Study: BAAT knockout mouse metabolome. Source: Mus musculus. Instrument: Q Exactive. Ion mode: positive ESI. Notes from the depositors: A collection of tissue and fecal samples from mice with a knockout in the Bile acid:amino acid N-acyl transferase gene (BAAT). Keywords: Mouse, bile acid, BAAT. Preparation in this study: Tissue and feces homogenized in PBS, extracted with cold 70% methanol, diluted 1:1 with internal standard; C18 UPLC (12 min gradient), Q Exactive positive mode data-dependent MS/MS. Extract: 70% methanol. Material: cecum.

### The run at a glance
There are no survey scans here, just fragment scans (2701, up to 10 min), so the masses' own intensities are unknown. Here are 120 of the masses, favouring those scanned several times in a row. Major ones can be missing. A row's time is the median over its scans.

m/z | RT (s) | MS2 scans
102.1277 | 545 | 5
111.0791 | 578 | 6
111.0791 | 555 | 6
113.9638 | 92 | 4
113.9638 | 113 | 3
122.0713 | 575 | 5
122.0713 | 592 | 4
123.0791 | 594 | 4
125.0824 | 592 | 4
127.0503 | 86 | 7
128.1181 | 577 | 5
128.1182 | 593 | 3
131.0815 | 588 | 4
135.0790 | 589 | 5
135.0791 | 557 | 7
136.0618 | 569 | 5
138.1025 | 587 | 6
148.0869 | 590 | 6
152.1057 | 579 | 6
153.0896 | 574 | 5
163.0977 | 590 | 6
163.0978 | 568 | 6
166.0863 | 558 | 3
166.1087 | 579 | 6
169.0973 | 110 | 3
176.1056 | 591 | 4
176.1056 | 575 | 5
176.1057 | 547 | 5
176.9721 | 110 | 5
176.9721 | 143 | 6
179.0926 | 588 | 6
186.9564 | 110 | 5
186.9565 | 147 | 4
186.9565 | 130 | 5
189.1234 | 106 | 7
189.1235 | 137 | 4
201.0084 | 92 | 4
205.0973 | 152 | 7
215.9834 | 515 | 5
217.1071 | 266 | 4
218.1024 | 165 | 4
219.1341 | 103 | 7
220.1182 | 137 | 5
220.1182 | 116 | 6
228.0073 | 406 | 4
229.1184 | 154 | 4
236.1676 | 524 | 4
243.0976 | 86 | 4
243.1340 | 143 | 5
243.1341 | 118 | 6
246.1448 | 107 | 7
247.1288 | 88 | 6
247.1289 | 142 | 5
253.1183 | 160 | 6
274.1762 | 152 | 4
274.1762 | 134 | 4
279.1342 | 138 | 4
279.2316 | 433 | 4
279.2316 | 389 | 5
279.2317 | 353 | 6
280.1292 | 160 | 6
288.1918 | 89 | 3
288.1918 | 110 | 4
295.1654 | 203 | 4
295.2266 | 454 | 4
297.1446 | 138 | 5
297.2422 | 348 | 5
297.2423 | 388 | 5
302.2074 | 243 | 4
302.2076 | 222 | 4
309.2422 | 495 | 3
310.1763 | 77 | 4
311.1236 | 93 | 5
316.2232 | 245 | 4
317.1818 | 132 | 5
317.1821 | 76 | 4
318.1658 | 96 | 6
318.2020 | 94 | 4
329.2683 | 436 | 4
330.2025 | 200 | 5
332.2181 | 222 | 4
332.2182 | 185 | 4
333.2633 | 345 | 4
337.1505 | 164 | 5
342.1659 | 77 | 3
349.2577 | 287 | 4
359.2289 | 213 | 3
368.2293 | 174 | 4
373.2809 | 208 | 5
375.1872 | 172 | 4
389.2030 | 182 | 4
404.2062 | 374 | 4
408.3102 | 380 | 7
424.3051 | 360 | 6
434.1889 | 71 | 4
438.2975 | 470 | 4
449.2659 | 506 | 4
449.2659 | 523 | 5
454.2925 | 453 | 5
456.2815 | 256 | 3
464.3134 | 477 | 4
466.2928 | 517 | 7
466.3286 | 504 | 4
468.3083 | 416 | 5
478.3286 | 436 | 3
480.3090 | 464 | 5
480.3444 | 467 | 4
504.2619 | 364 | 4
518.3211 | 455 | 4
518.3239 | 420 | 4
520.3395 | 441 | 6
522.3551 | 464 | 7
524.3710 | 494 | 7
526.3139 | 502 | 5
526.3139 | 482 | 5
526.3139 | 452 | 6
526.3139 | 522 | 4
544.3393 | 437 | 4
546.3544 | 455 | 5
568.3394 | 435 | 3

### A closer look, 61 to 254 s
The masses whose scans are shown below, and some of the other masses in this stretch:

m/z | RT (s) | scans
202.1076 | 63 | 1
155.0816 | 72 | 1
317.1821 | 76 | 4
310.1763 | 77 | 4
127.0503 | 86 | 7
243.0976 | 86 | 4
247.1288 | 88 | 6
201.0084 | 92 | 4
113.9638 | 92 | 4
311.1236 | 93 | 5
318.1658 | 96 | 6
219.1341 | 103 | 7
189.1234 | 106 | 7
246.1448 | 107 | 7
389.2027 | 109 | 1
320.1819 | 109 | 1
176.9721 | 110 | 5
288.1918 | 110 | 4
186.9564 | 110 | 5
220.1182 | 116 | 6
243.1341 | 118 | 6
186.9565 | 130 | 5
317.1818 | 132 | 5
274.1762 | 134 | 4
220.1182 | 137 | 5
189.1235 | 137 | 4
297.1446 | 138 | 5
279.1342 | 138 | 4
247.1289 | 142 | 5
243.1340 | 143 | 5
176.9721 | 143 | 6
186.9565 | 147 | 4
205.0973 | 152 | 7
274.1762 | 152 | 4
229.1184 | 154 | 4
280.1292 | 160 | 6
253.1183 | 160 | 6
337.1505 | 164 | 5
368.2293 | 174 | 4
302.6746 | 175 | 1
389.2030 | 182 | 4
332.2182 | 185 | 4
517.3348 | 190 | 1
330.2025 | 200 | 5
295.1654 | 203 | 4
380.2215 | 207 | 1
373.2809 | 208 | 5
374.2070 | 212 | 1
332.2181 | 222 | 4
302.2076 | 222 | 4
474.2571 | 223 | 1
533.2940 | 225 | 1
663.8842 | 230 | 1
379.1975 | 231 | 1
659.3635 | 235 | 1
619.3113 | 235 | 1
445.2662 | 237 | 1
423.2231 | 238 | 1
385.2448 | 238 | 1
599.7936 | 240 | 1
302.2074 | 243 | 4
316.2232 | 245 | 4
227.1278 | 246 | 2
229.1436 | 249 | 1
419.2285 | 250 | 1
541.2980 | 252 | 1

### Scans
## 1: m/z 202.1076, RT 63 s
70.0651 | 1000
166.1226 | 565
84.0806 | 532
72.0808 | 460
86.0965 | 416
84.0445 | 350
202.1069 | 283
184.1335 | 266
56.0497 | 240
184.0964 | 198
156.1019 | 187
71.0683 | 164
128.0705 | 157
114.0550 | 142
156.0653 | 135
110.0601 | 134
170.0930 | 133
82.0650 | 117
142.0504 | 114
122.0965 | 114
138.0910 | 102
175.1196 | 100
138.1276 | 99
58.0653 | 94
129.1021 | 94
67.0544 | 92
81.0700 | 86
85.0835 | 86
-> Ion C9H16NO4+, likely [M+H]+ of C9H15NO4; structure open. Confidence 0.85.
Assigned peaks:
  202.1069 C9H16NO4+ precursor
  184.0964 C9H14NO3+ (H2O lost)
  156.1019 C8H14NO2+ (CH2O2 lost)
  156.0653 C7H10NO3+ (C2H6O lost)
  142.0504 C6H8NO3+ (C3H8O lost)
  138.0910 C8H12NO+ (CH2O2 + H2O lost)
  128.0705 C6H10NO2+ (C3H6O2 lost)
  122.0965 C8H12N+ (CH4O4 lost)
  114.0550 C5H8NO2+ (C4H8O2 lost)
  110.0601 C6H8NO+ (C3H8O3 lost)
  86.0965 C5H12N+ (C4H4O4 lost)
  84.0806 C5H10N+ (C4H6O4 lost)
  84.0445 C4H6NO+ (C5H10O3 lost)
  82.0650 C5H8N+ (C4H8O4 lost)
  81.0700 C6H9+ (C3H7NO4 lost)
  72.0808 C4H10N+ (C5H6O4 lost)
  70.0651 C4H8N+ (C5H8O4 lost)
  67.0544 C5H7+ (C4H9NO4 lost)
  58.0653 C3H8N+ (C6H8O4 lost)
  56.0497 C3H6N+ (C6H10O4 lost)

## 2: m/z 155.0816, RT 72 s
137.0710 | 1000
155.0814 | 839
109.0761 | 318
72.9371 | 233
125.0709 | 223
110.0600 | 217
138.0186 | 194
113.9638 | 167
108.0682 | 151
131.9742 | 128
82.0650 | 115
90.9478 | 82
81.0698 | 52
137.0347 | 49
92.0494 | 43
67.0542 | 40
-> Ion C7H11N2O2+, likely [M+H]+ of C7H10N2O2; structure open. Confidence 0.72.
Assigned peaks:
  155.0814 C7H11N2O2+ precursor
  137.0710 C7H9N2O+ (H2O lost)
  125.0709 C6H9N2O+ (CH2O lost)
  110.0600 C6H8NO+ (CH3NO lost)
  109.0761 C6H9N2+ (CH2O2 lost)
  108.0682 C6H8N2+•
  92.0494 C6H6N+ (CH5NO2 lost)
  82.0650 C5H8N+ (C2H3NO2 lost)
  81.0698 C6H9+ (CH2N2O2 lost)
  67.0542 C5H7+ (C2H4N2O2 lost)

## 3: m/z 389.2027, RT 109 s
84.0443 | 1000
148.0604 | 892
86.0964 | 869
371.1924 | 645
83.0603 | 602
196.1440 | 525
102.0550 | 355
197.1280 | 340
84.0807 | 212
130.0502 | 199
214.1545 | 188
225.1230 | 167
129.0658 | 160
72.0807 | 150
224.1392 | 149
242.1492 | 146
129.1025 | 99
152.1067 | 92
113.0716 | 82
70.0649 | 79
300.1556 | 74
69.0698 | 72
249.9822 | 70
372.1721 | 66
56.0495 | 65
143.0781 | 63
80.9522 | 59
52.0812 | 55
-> [M+H]+ of C16H28N4O7; a weak lead is Gln-Leu-Glu, CC(C)CC(NC(=O)C(N)CCC(N)=O)C(=O)NC(CCC(=O)O)C(=O)O or something close to it. Confidence 0.52.
Candidates for C16H28N4O7 [M+H]+, with the chance of each:
  0.41 Gln-Leu-Glu, CC(C)CC(NC(=O)C(N)CCC(N)=O)C(=O)NC(CCC(=O)O)C(=O)O
  0.04 Gln-Ile-Glu, CCC(C)C(NC(=O)C(N)CCC(N)=O)C(=O)NC(CCC(=O)O)C(=O)O
  0.55 something else
Assigned peaks:
  371.1924 C16H27N4O6+ (H2O lost)
  300.1556 C13H22N3O5+ (C3H7NO2 lost)
  242.1492 C11H20N3O3+ (C5H9NO4 lost)
  225.1230 C11H17N2O3+ (C5H12N2O4 lost)
  224.1392 C11H18N3O2+ (C5H11NO5 lost)
  214.1545 C10H20N3O2+ (C6H9NO5 lost)
  197.1280 C10H17N2O2+ (C6H12N2O5 lost)
  196.1440 C10H18N3O+ (C6H11NO6 lost)
  152.1067 C9H14NO+
  148.0604 C5H10NO4+
  130.0502 C5H8NO3+
  129.1025 C6H13N2O+
  129.0658 C5H9N2O2+
  113.0716 C5H9N2O+
  102.0550 C4H8NO2+
  86.0964 C5H12N+
  84.0807 C5H10N+
  84.0443 C4H6NO+
  83.0603 C4H7N2+
  72.0807 C4H10N+
  70.0649 C4H8N+
  69.0698 C5H9+
  56.0495 C3H6N+

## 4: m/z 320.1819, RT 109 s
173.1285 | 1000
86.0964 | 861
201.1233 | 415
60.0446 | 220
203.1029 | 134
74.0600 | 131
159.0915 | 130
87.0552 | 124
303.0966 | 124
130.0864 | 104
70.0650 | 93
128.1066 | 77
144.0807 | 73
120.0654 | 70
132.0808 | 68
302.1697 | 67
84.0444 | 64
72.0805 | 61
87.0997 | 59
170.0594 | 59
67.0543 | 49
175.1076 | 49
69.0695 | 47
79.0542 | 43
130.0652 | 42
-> Ion C13H26N3O6+, likely [M+H]+ of C13H25N3O6; structure open. Confidence 0.96. Class: Polypeptides.
Assigned peaks:
  302.1697 C13H24N3O5+ (H2O lost)
  203.1029 C8H15N2O4+ (C5H11NO2 lost)
  201.1233 C9H17N2O3+ (C4H9NO3 lost)
  175.1076 C7H15N2O3+ (C6H11NO3 lost)
  173.1285 C8H17N2O2+ (C5H9NO4 lost)
  170.0594 C11H8NO+
  159.0915 C10H11N2+
  144.0807 C10H10N+
  132.0808 C9H10N+
  130.0864 C6H12NO2+ (C7H14N2O4 lost)
  130.0652 C9H8N+
  128.1066 C7H14NO+ (C6H12N2O5 lost)
  120.0654 C4H10NO3+
  87.0552 C3H7N2O+
  86.0964 C5H12N+
  84.0444 C4H6NO+
  79.0542 C6H7+
  74.0600 C3H8NO+
  72.0805 C4H10N+
  70.0650 C4H8N+
  69.0695 C5H9+
  67.0543 C5H7+
  60.0446 C2H6NO+

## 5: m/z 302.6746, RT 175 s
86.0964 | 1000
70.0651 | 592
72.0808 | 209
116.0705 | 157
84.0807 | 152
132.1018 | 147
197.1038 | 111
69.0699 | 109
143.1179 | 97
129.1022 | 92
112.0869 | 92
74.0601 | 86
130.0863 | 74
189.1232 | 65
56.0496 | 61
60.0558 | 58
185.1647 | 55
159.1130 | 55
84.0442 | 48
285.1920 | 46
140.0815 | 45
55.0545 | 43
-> Low-mass fragments fit 86.0964 C5H12N+, 84.0807 C5H10N+, 74.0601 C3H8NO+, 72.0808 C4H10N+, 70.0651 C4H8N+, 69.0699 C5H9+, 56.0496 C3H6N+. Formula: undetermined. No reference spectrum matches.

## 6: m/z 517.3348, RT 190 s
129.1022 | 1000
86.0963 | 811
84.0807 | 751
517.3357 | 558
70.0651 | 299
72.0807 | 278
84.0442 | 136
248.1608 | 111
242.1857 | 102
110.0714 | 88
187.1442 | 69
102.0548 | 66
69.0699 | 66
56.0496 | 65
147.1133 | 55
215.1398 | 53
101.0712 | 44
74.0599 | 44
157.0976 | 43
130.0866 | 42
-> Ion formula probably C23H45N6O7+. Confidence 0.67.
Assigned peaks:
  517.3357 C23H45N6O7+ precursor
  248.1608 C10H22N3O4+
  242.1857 C12H24N3O2+
  215.1398 C10H19N2O3+
  187.1442 C9H19N2O2+
  157.0976 C7H13N2O2+
  147.1133 C6H15N2O2+
  130.0866 C6H12NO2+
  129.1022 C6H13N2O+
  110.0714 C5H8N3+
  102.0548 C4H8NO2+
  101.0712 C4H9N2O+
  86.0963 C5H12N+
  84.0807 C5H10N+
  84.0442 C4H6NO+
  74.0599 C3H8NO+
  72.0807 C4H10N+
  70.0651 C4H8N+
  69.0699 C5H9+
  56.0496 C3H6N+

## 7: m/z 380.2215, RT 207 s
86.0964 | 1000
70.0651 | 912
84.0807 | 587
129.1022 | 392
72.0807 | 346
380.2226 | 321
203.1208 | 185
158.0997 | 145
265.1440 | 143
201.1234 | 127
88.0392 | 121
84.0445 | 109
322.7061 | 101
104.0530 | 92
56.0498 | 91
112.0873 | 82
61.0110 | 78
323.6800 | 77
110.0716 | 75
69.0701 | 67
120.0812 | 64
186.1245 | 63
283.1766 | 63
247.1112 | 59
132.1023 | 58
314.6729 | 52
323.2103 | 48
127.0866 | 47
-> Low-mass fragments fit 132.1023 C6H14NO2+, 129.1022 C6H13N2O+, 120.0812 C8H10N+, 88.0392 C3H6NO2+, 86.0964 C5H12N+, 84.0807 C5H10N+, 84.0445 C4H6NO+, 72.0807 C4H10N+, 70.0651 C4H8N+, 69.0701 C5H9+, 56.0498 C3H6N+. Candidate ion formulas, none certain: C16H34N3O5S+, score 0.25. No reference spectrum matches.

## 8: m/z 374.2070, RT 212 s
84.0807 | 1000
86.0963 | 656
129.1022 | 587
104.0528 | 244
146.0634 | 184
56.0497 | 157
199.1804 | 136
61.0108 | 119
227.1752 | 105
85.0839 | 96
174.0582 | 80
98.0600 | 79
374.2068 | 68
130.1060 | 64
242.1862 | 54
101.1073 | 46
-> Low-mass fragments fit 129.1022 C6H13N2O+, 98.0600 C5H8NO+, 86.0963 C5H12N+, 84.0807 C5H10N+, 56.0497 C3H6N+. Candidate ion formulas, none certain: C20H28N3O4+, score 0.24. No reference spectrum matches.

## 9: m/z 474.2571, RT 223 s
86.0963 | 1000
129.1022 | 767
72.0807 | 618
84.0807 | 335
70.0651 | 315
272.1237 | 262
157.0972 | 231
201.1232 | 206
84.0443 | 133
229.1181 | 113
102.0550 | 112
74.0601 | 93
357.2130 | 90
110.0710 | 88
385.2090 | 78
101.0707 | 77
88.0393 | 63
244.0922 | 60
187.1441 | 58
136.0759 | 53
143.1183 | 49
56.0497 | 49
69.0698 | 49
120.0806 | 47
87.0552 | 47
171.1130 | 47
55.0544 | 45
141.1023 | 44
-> Ion formula probably C20H36N5O8+. Confidence 0.50.
Assigned peaks:
  385.2090 C17H29N4O6+ (C3H7NO2 lost)
  357.2130 C16H29N4O5+ (C4H7NO3 lost)
  272.1237 C11H18N3O5+
  244.0922 C9H14N3O5+
  229.1181 C10H17N2O4+
  201.1232 C9H17N2O3+
  187.1441 C9H19N2O2+
  171.1130 C8H15N2O2+
  157.0972 C7H13N2O2+
  143.1183 C7H15N2O+
  141.1023 C7H13N2O+
  136.0759 C8H10NO+
  129.1022 C6H13N2O+
  120.0806 C8H10N+
  110.0710 C5H8N3+
  102.0550 C4H8NO2+
  101.0707 C4H9N2O+
  88.0393 C3H6NO2+
  87.0552 C3H7N2O+
  86.0963 C5H12N+
  84.0807 C5H10N+
  84.0443 C4H6NO+
  74.0601 C3H8NO+
  72.0807 C4H10N+
  70.0651 C4H8N+
  69.0698 C5H9+
  56.0497 C3H6N+
  55.0544 C4H7+

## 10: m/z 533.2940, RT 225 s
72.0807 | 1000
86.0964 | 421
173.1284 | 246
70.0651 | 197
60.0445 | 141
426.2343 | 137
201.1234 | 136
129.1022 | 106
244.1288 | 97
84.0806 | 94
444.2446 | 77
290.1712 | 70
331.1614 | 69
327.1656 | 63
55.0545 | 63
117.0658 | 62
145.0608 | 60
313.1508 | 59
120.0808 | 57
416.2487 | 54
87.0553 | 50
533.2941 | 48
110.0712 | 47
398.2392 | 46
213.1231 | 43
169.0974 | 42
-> Ion formula probably C22H41N6O9+. Confidence 0.56.
Assigned peaks:
  533.2941 C22H41N6O9+ precursor
  444.2446 C19H34N5O7+ (C3H7NO2 lost)
  426.2343 C19H32N5O6+ (C3H9NO3 lost)
  416.2487 C18H34N5O6+ (C4H7NO3 lost)
  331.1614 C13H23N4O6+
  313.1508 C13H21N4O5+
  290.1712 C12H24N3O5+
  244.1288 C10H18N3O4+
  213.1231 C10H17N2O3+
  201.1234 C9H17N2O3+
  173.1284 C8H17N2O2+
  169.0974 C8H13N2O2+
  145.0608 C5H9N2O3+
  129.1022 C6H13N2O+
  120.0808 C8H10N+
  117.0658 C4H9N2O2+
  110.0712 C5H8N3+
  87.0553 C3H7N2O+
  86.0964 C5H12N+
  84.0806 C5H10N+
  72.0807 C4H10N+
  70.0651 C4H8N+
  60.0445 C2H6NO+
  55.0545 C4H7+

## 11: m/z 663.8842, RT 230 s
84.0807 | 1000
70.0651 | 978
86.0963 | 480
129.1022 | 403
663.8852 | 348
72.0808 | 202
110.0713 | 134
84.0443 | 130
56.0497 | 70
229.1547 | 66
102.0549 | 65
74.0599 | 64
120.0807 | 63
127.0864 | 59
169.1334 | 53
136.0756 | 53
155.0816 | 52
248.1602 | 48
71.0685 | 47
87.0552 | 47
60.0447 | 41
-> Low-mass fragments fit 169.1334 C9H17N2O+, 155.0816 C7H11N2O2+, 136.0756 C8H10NO+, 129.1022 C6H13N2O+, 127.0864 C6H11N2O+, 120.0807 C8H10N+, 110.0713 C5H8N3+, 102.0549 C4H8NO2+, 86.0963 C5H12N+, 84.0807 C5H10N+, 84.0443 C4H6NO+, 74.0599 C3H8NO+, 72.0808 C4H10N+, 70.0651 C4H8N+, 56.0497 C3H6N+. Formula: undetermined. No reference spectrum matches.

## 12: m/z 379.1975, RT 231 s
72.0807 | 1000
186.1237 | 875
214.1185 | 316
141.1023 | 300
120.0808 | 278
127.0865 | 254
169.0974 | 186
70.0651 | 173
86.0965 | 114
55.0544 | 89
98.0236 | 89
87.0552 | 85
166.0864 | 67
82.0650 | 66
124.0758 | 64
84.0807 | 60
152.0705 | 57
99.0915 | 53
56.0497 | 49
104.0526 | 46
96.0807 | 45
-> [M+H]+ of C18H26N4O5; a weak lead is Asn-Val-Phe, CC(C)C(NC(=O)C(N)CC(N)=O)C(=O)NC(Cc1ccccc1)C(=O)O or something close to it. Confidence 0.68. Class: Polypeptides.
Assigned peaks:
  214.1185 C9H16N3O3+ (C9H11NO2 lost)
  186.1237 C8H16N3O2+ (C10H11NO3 lost)
  169.0974 C8H13N2O2+
  166.0864 C9H12NO2+
  152.0705 C8H10NO2+
  141.1023 C7H13N2O+
  127.0865 C6H11N2O+
  124.0758 C7H10NO+
  120.0808 C8H10N+
  99.0915 C5H11N2+
  98.0236 C4H4NO2+
  96.0807 C6H10N+
  87.0552 C3H7N2O+
  86.0965 C5H12N+
  84.0807 C5H10N+
  82.0650 C5H8N+
  72.0807 C4H10N+
  70.0651 C4H8N+
  56.0497 C3H6N+
  55.0544 C4H7+

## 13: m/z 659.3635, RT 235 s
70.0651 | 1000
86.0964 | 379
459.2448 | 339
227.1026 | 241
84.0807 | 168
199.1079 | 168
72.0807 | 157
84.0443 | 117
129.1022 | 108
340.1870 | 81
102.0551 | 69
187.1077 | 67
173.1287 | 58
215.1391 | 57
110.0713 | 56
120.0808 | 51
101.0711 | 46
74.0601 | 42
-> Ion formula probably C29H51N6O11+. Confidence 0.69.
Assigned peaks:
  459.2448 C20H35N4O8+
  340.1870 C16H26N3O5+
  227.1026 C10H15N2O4+
  215.1391 C10H19N2O3+
  199.1079 C9H15N2O3+
  187.1077 C8H15N2O3+
  173.1287 C8H17N2O2+
  129.1022 C6H13N2O+
  120.0808 C8H10N+
  110.0713 C5H8N3+
  102.0551 C4H8NO2+
  101.0711 C4H9N2O+
  86.0964 C5H12N+
  84.0807 C5H10N+
  84.0443 C4H6NO+
  74.0601 C3H8NO+
  72.0807 C4H10N+
  70.0651 C4H8N+

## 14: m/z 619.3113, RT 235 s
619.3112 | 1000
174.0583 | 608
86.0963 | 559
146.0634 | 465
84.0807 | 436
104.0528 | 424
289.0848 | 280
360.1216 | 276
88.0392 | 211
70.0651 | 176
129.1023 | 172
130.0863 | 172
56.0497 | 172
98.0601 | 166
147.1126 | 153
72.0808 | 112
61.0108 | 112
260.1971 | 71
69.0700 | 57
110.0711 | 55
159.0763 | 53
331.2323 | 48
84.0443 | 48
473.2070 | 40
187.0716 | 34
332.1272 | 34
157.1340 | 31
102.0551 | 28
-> Ion C26H47N6O9S+, likely [M+H]+ of C26H46N6O9S; structure open. Confidence 0.98. Class: Polypeptides.
Candidates for C26H46N6O9S [M+H]+, with the chance of each:
  0.15 CCC(C)C(NC(=O)C(C)NC(=O)C(CC(=O)O)NC(=O)C(CCSC)NC(C)=O)C(=O)NC(CCCCN)C(=O)O (in silico)
  0.85 something else
Assigned peaks:
  619.3112 C26H47N6O9S+ precursor
  473.2070 C20H33N4O7S+ (C6H14N2O2 lost)
  360.1216 C14H22N3O6S+
  260.1971 C12H26N3O3+
  187.0716 C7H11N2O4+
  174.0583 C7H12NO2S+
  159.0763 C6H11N2O3+
  157.1340 C8H17N2O+
  147.1126 C6H15N2O2+
  146.0634 C6H12NOS+
  130.0863 C6H12NO2+
  129.1023 C6H13N2O+
  110.0711 C5H8N3+
  104.0528 C4H10NS+
  102.0551 C4H8NO2+
  98.0601 C5H8NO+
  88.0392 C3H6NO2+
  86.0963 C5H12N+
  84.0807 C5H10N+
  84.0443 C4H6NO+
  72.0808 C4H10N+
  70.0651 C4H8N+
  69.0700 C5H9+
  61.0108 C2H5S+
  56.0497 C3H6N+

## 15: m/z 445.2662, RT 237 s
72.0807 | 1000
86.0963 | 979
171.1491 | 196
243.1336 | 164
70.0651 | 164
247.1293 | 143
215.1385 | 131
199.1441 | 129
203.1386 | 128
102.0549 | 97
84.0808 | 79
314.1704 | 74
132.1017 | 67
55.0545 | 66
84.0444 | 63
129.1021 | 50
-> Ion C20H37N4O7+, likely [M+H]+ of C20H36N4O7; structure open. Confidence 0.91.
Candidates for C20H36N4O7 [M+H]+, with the chance of each:
  0.10 CCC(C)C(NC(=O)C(C)NC(=O)C(CCC(=O)O)NC(=O)C(N)CC(C)C)C(=O)O (in silico)
  0.90 something else
Assigned peaks:
  314.1704 C14H24N3O5+ (C6H13NO2 lost)
  247.1293 C10H19N2O5+ (C10H18N2O2 lost)
  243.1336 C11H19N2O4+
  215.1385 C10H19N2O3+
  203.1386 C9H19N2O3+
  199.1441 C10H19N2O2+
  171.1491 C9H19N2O+
  132.1017 C6H14NO2+
  129.1021 C6H13N2O+
  102.0549 C4H8NO2+
  86.0963 C5H12N+
  84.0808 C5H10N+
  84.0444 C4H6NO+
  72.0807 C4H10N+
  70.0651 C4H8N+
  55.0545 C4H7+

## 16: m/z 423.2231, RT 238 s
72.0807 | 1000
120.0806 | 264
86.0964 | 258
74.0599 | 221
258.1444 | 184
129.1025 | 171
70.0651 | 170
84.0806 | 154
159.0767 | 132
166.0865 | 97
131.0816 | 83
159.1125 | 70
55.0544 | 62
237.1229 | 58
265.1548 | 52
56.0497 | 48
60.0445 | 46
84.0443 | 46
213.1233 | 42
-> Ion C20H31N4O6+, likely [M+H]+ of C20H30N4O6; structure open. Confidence 0.93. Class: Polypeptides.
Assigned peaks:
  265.1548 C14H21N2O3+ (C6H10N2O3 lost)
  258.1444 C11H20N3O4+ (C9H11NO2 lost)
  237.1229 C12H17N2O3+ (C8H14N2O3 lost)
  213.1233 C10H17N2O3+
  166.0865 C9H12NO2+
  159.1125 C7H15N2O2+
  159.0767 C6H11N2O3+
  131.0816 C5H11N2O2+
  129.1025 C6H13N2O+
  120.0806 C8H10N+
  86.0964 C5H12N+
  84.0806 C5H10N+
  84.0443 C4H6NO+
  74.0599 C3H8NO+
  72.0807 C4H10N+
  70.0651 C4H8N+
  60.0445 C2H6NO+
  56.0497 C3H6N+
  55.0544 C4H7+

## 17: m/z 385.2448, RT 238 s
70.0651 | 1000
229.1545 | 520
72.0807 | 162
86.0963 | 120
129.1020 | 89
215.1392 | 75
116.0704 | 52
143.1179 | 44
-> Ion C18H33N4O5+, likely [M+H]+ of C18H32N4O5; structure open. Confidence 1.00. Class: Polypeptides.
Candidates for C18H32N4O5 [M+H]+, with the chance of each:
  0.04 CC(C)CC(NC(=O)C1CCCN1C(=O)CNC(=O)C(N)C(C)C)C(=O)O (in silico)
  0.04 CCC(C)C(NC(=O)C1CCCN1C(=O)CNC(=O)C(N)C(C)C)C(=O)O (in silico)
  0.03 CCC(C)C(NC(=O)C1CCCN1C(=O)C(NC(=O)CN)C(C)C)C(=O)O (in silico)
  0.89 something else
Assigned peaks:
  229.1545 C11H21N2O3+ (C7H12N2O2 lost)
  215.1392 C10H19N2O3+ (C8H14N2O2 lost)
  143.1179 C7H15N2O+
  129.1020 C6H13N2O+
  116.0704 C5H10NO2+
  86.0963 C5H12N+
  72.0807 C4H10N+
  70.0651 C4H8N+

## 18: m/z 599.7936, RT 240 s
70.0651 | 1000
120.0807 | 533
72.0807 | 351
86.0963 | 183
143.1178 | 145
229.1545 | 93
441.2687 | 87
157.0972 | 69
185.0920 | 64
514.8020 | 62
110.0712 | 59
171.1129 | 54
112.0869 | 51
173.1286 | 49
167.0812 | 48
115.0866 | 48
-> Low-mass fragments fit 171.1129 C8H15N2O2+, 157.0972 C7H13N2O2+, 143.1178 C7H15N2O+, 120.0807 C8H10N+, 112.0869 C5H10N3+, 110.0712 C5H8N3+, 86.0963 C5H12N+, 72.0807 C4H10N+, 70.0651 C4H8N+. Formula: undetermined. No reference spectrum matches.

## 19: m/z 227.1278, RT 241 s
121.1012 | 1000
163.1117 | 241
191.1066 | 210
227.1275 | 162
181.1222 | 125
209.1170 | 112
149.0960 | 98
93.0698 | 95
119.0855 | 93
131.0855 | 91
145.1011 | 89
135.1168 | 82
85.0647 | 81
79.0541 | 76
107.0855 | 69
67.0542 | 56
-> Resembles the [M+H]+ spectrum of 2-Methyl-3-methoxy-4-phenylbutyric acid (COC(Cc1ccccc1)C(C)C(=O)O, m/z 209.1172); the precursor differs by +H2O. 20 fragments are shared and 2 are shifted. That gives C12H19O4+. Suggests water added: a hydrated form, or a less dehydrated ion of the same compound. The formula is firmer than the structure.
Assigned peaks:
  227.1275 C12H19O4+ precursor
  209.1170 C12H17O3+ (H2O lost)
  191.1066 C12H15O2+ (2 H2O lost)
  181.1222 C11H17O2+ (CH2O2 lost)
  163.1117 C11H15O+ (CH2O2 + H2O lost)
  149.0960 C10H13O+ (C2H6O3 lost)
  145.1011 C11H13+
  135.1168 C10H15+ (C2H4O4 lost)
  131.0855 C10H11+
  121.1012 C9H13+ (C3H6O4 lost)
  119.0855 C9H11+ (C3H8O4 lost)
  107.0855 C8H11+ (C4H8O4 lost)
  93.0698 C7H9+ (C5H10O4 lost)
  85.0647 C5H9O+ (C7H10O3 lost)
  79.0541 C6H7+ (C6H12O4 lost)
  67.0542 C5H7+ (C7H12O4 lost)

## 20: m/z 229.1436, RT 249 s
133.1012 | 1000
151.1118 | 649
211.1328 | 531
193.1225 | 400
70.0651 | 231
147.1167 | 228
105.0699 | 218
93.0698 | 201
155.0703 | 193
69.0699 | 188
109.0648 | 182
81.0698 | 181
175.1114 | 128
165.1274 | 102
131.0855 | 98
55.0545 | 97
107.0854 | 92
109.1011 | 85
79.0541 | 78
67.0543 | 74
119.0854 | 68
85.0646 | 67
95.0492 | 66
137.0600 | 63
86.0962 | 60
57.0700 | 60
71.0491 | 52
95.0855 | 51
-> Mass differences fit H2O to 211.1328, 2 H2O to 193.1225, 3 H2O to 175.1114, CH2O2 + H2O to 165.1274. Low-mass fragments fit 165.1274 C11H17O+, 155.0703 C8H11O3+, 151.1118 C10H15O+, 109.1011 C8H13+, 109.0648 C7H9O+, 107.0854 C8H11+, 95.0855 C7H11+, 95.0492 C6H7O+, 93.0698 C7H9+, 86.0962 C5H12N+, 85.0646 C5H9O+, 81.0698 C6H9+, 79.0541 C6H7+, 71.0491 C4H7O+, 70.0651 C4H8N+, 69.0699 C5H9+, 67.0543 C5H7+, 57.0700 C4H9+, 55.0545 C4H7+. Formula: undetermined. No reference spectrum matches.

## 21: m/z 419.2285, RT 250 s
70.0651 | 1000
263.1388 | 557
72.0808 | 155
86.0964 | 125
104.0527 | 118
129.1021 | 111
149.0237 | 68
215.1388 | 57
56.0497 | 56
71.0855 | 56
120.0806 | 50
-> Ion formula probably C21H31N4O5+. Confidence 0.68.
Candidates for C21H30N4O5 [M+H]+, with the chance of each:
  0.20 CC(C)C(NC(=O)CN)C(=O)N1CCCC1C(=O)NC(Cc1ccccc1)C(=O)O (in silico)
  0.80 something else
Assigned peaks:
  263.1388 C14H19N2O3+ (C7H12N2O2 lost)
  215.1388 C10H19N2O3+
  149.0237 C8H5O3+
  129.1021 C6H13N2O+
  120.0806 C8H10N+
  86.0964 C5H12N+
  72.0808 C4H10N+
  71.0855 C5H11+
  70.0651 C4H8N+
  56.0497 C3H6N+

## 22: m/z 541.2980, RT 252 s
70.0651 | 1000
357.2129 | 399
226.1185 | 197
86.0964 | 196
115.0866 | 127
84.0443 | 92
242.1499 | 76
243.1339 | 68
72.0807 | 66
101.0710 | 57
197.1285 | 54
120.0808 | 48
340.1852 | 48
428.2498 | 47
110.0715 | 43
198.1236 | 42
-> Ion formula probably C24H41N6O8+. Another ion of the same compound would help confirm this. Confidence 0.79.
Assigned peaks:
  428.2498 C19H34N5O6+ (C5H7NO2 lost)
  357.2129 C16H29N4O5+ (C8H12N2O3 lost)
  243.1339 C11H19N2O4+
  242.1499 C11H20N3O3+
  226.1185 C10H16N3O3+
  198.1236 C9H16N3O2+
  197.1285 C10H17N2O2+
  120.0808 C8H10N+
  115.0866 C5H11N2O+
  110.0715 C5H8N3+
  101.0710 C4H9N2O+
  86.0964 C5H12N+
  84.0443 C4H6NO+
  72.0807 C4H10N+
  70.0651 C4H8N+

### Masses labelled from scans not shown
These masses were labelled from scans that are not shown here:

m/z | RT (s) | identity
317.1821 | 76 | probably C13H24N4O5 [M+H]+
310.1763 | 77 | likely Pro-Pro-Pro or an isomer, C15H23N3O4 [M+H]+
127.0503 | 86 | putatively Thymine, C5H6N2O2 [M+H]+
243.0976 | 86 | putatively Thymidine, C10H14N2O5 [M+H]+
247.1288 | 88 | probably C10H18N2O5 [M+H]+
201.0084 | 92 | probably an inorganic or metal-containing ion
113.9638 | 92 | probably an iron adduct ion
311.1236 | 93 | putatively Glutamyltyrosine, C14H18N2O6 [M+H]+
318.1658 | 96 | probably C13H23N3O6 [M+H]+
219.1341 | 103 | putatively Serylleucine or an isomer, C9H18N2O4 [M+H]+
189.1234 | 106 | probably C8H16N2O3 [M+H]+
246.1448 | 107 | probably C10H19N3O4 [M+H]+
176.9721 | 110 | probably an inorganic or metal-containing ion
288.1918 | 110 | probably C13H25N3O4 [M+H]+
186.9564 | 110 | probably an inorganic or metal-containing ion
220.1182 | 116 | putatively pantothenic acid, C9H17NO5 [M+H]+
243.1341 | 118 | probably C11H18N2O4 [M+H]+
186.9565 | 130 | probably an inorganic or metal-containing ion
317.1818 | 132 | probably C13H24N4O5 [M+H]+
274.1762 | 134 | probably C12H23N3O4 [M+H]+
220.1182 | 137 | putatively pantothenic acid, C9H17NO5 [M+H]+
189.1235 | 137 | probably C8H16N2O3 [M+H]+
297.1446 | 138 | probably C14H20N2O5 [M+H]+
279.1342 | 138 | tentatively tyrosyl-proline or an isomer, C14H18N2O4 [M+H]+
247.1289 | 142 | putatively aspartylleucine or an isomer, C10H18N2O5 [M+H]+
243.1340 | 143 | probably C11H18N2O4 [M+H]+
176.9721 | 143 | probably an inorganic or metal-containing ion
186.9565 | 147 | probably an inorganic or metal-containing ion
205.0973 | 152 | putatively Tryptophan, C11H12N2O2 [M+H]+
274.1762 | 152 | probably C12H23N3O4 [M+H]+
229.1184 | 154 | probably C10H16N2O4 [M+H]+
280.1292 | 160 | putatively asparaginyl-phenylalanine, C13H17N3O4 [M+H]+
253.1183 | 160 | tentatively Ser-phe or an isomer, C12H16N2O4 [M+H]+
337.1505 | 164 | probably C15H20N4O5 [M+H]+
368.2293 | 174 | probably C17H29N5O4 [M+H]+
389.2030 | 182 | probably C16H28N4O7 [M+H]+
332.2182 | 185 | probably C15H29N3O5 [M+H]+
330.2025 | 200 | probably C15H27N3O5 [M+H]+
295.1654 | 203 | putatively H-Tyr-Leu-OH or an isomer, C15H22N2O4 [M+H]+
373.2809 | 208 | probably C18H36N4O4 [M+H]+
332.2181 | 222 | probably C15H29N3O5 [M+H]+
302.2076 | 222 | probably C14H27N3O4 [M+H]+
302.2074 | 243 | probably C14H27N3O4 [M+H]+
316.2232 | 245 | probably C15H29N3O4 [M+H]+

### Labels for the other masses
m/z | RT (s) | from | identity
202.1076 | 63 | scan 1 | probably C9H15NO4 [M+H]+
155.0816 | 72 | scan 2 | probably C7H10N2O2 [M+H]+
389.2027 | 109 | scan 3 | tentatively Gln-Leu-Glu or an isomer, C16H28N4O7 [M+H]+
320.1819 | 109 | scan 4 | probably C13H25N3O6 [M+H]+
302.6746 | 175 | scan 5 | unknown
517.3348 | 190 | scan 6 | tentatively C23H45N6O7+
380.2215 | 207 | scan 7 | unknown
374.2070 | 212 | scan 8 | unknown
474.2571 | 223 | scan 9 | tentatively C20H36N5O8+
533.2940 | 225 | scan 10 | tentatively C22H41N6O9+
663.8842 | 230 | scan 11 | unknown
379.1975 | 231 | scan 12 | tentatively Asn-Val-Phe or an isomer, C18H26N4O5 [M+H]+
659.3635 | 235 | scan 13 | tentatively C29H51N6O11+
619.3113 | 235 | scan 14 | probably C26H46N6O9S [M+H]+
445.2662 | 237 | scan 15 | probably C20H36N4O7 [M+H]+
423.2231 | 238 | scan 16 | probably C20H30N4O6 [M+H]+
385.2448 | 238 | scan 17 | probably C18H32N4O5 [M+H]+
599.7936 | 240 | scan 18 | unknown
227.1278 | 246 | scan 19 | C12H19O4+
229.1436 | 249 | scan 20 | unknown
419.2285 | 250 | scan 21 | tentatively C21H31N4O5+
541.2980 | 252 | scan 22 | tentatively C24H41N6O8+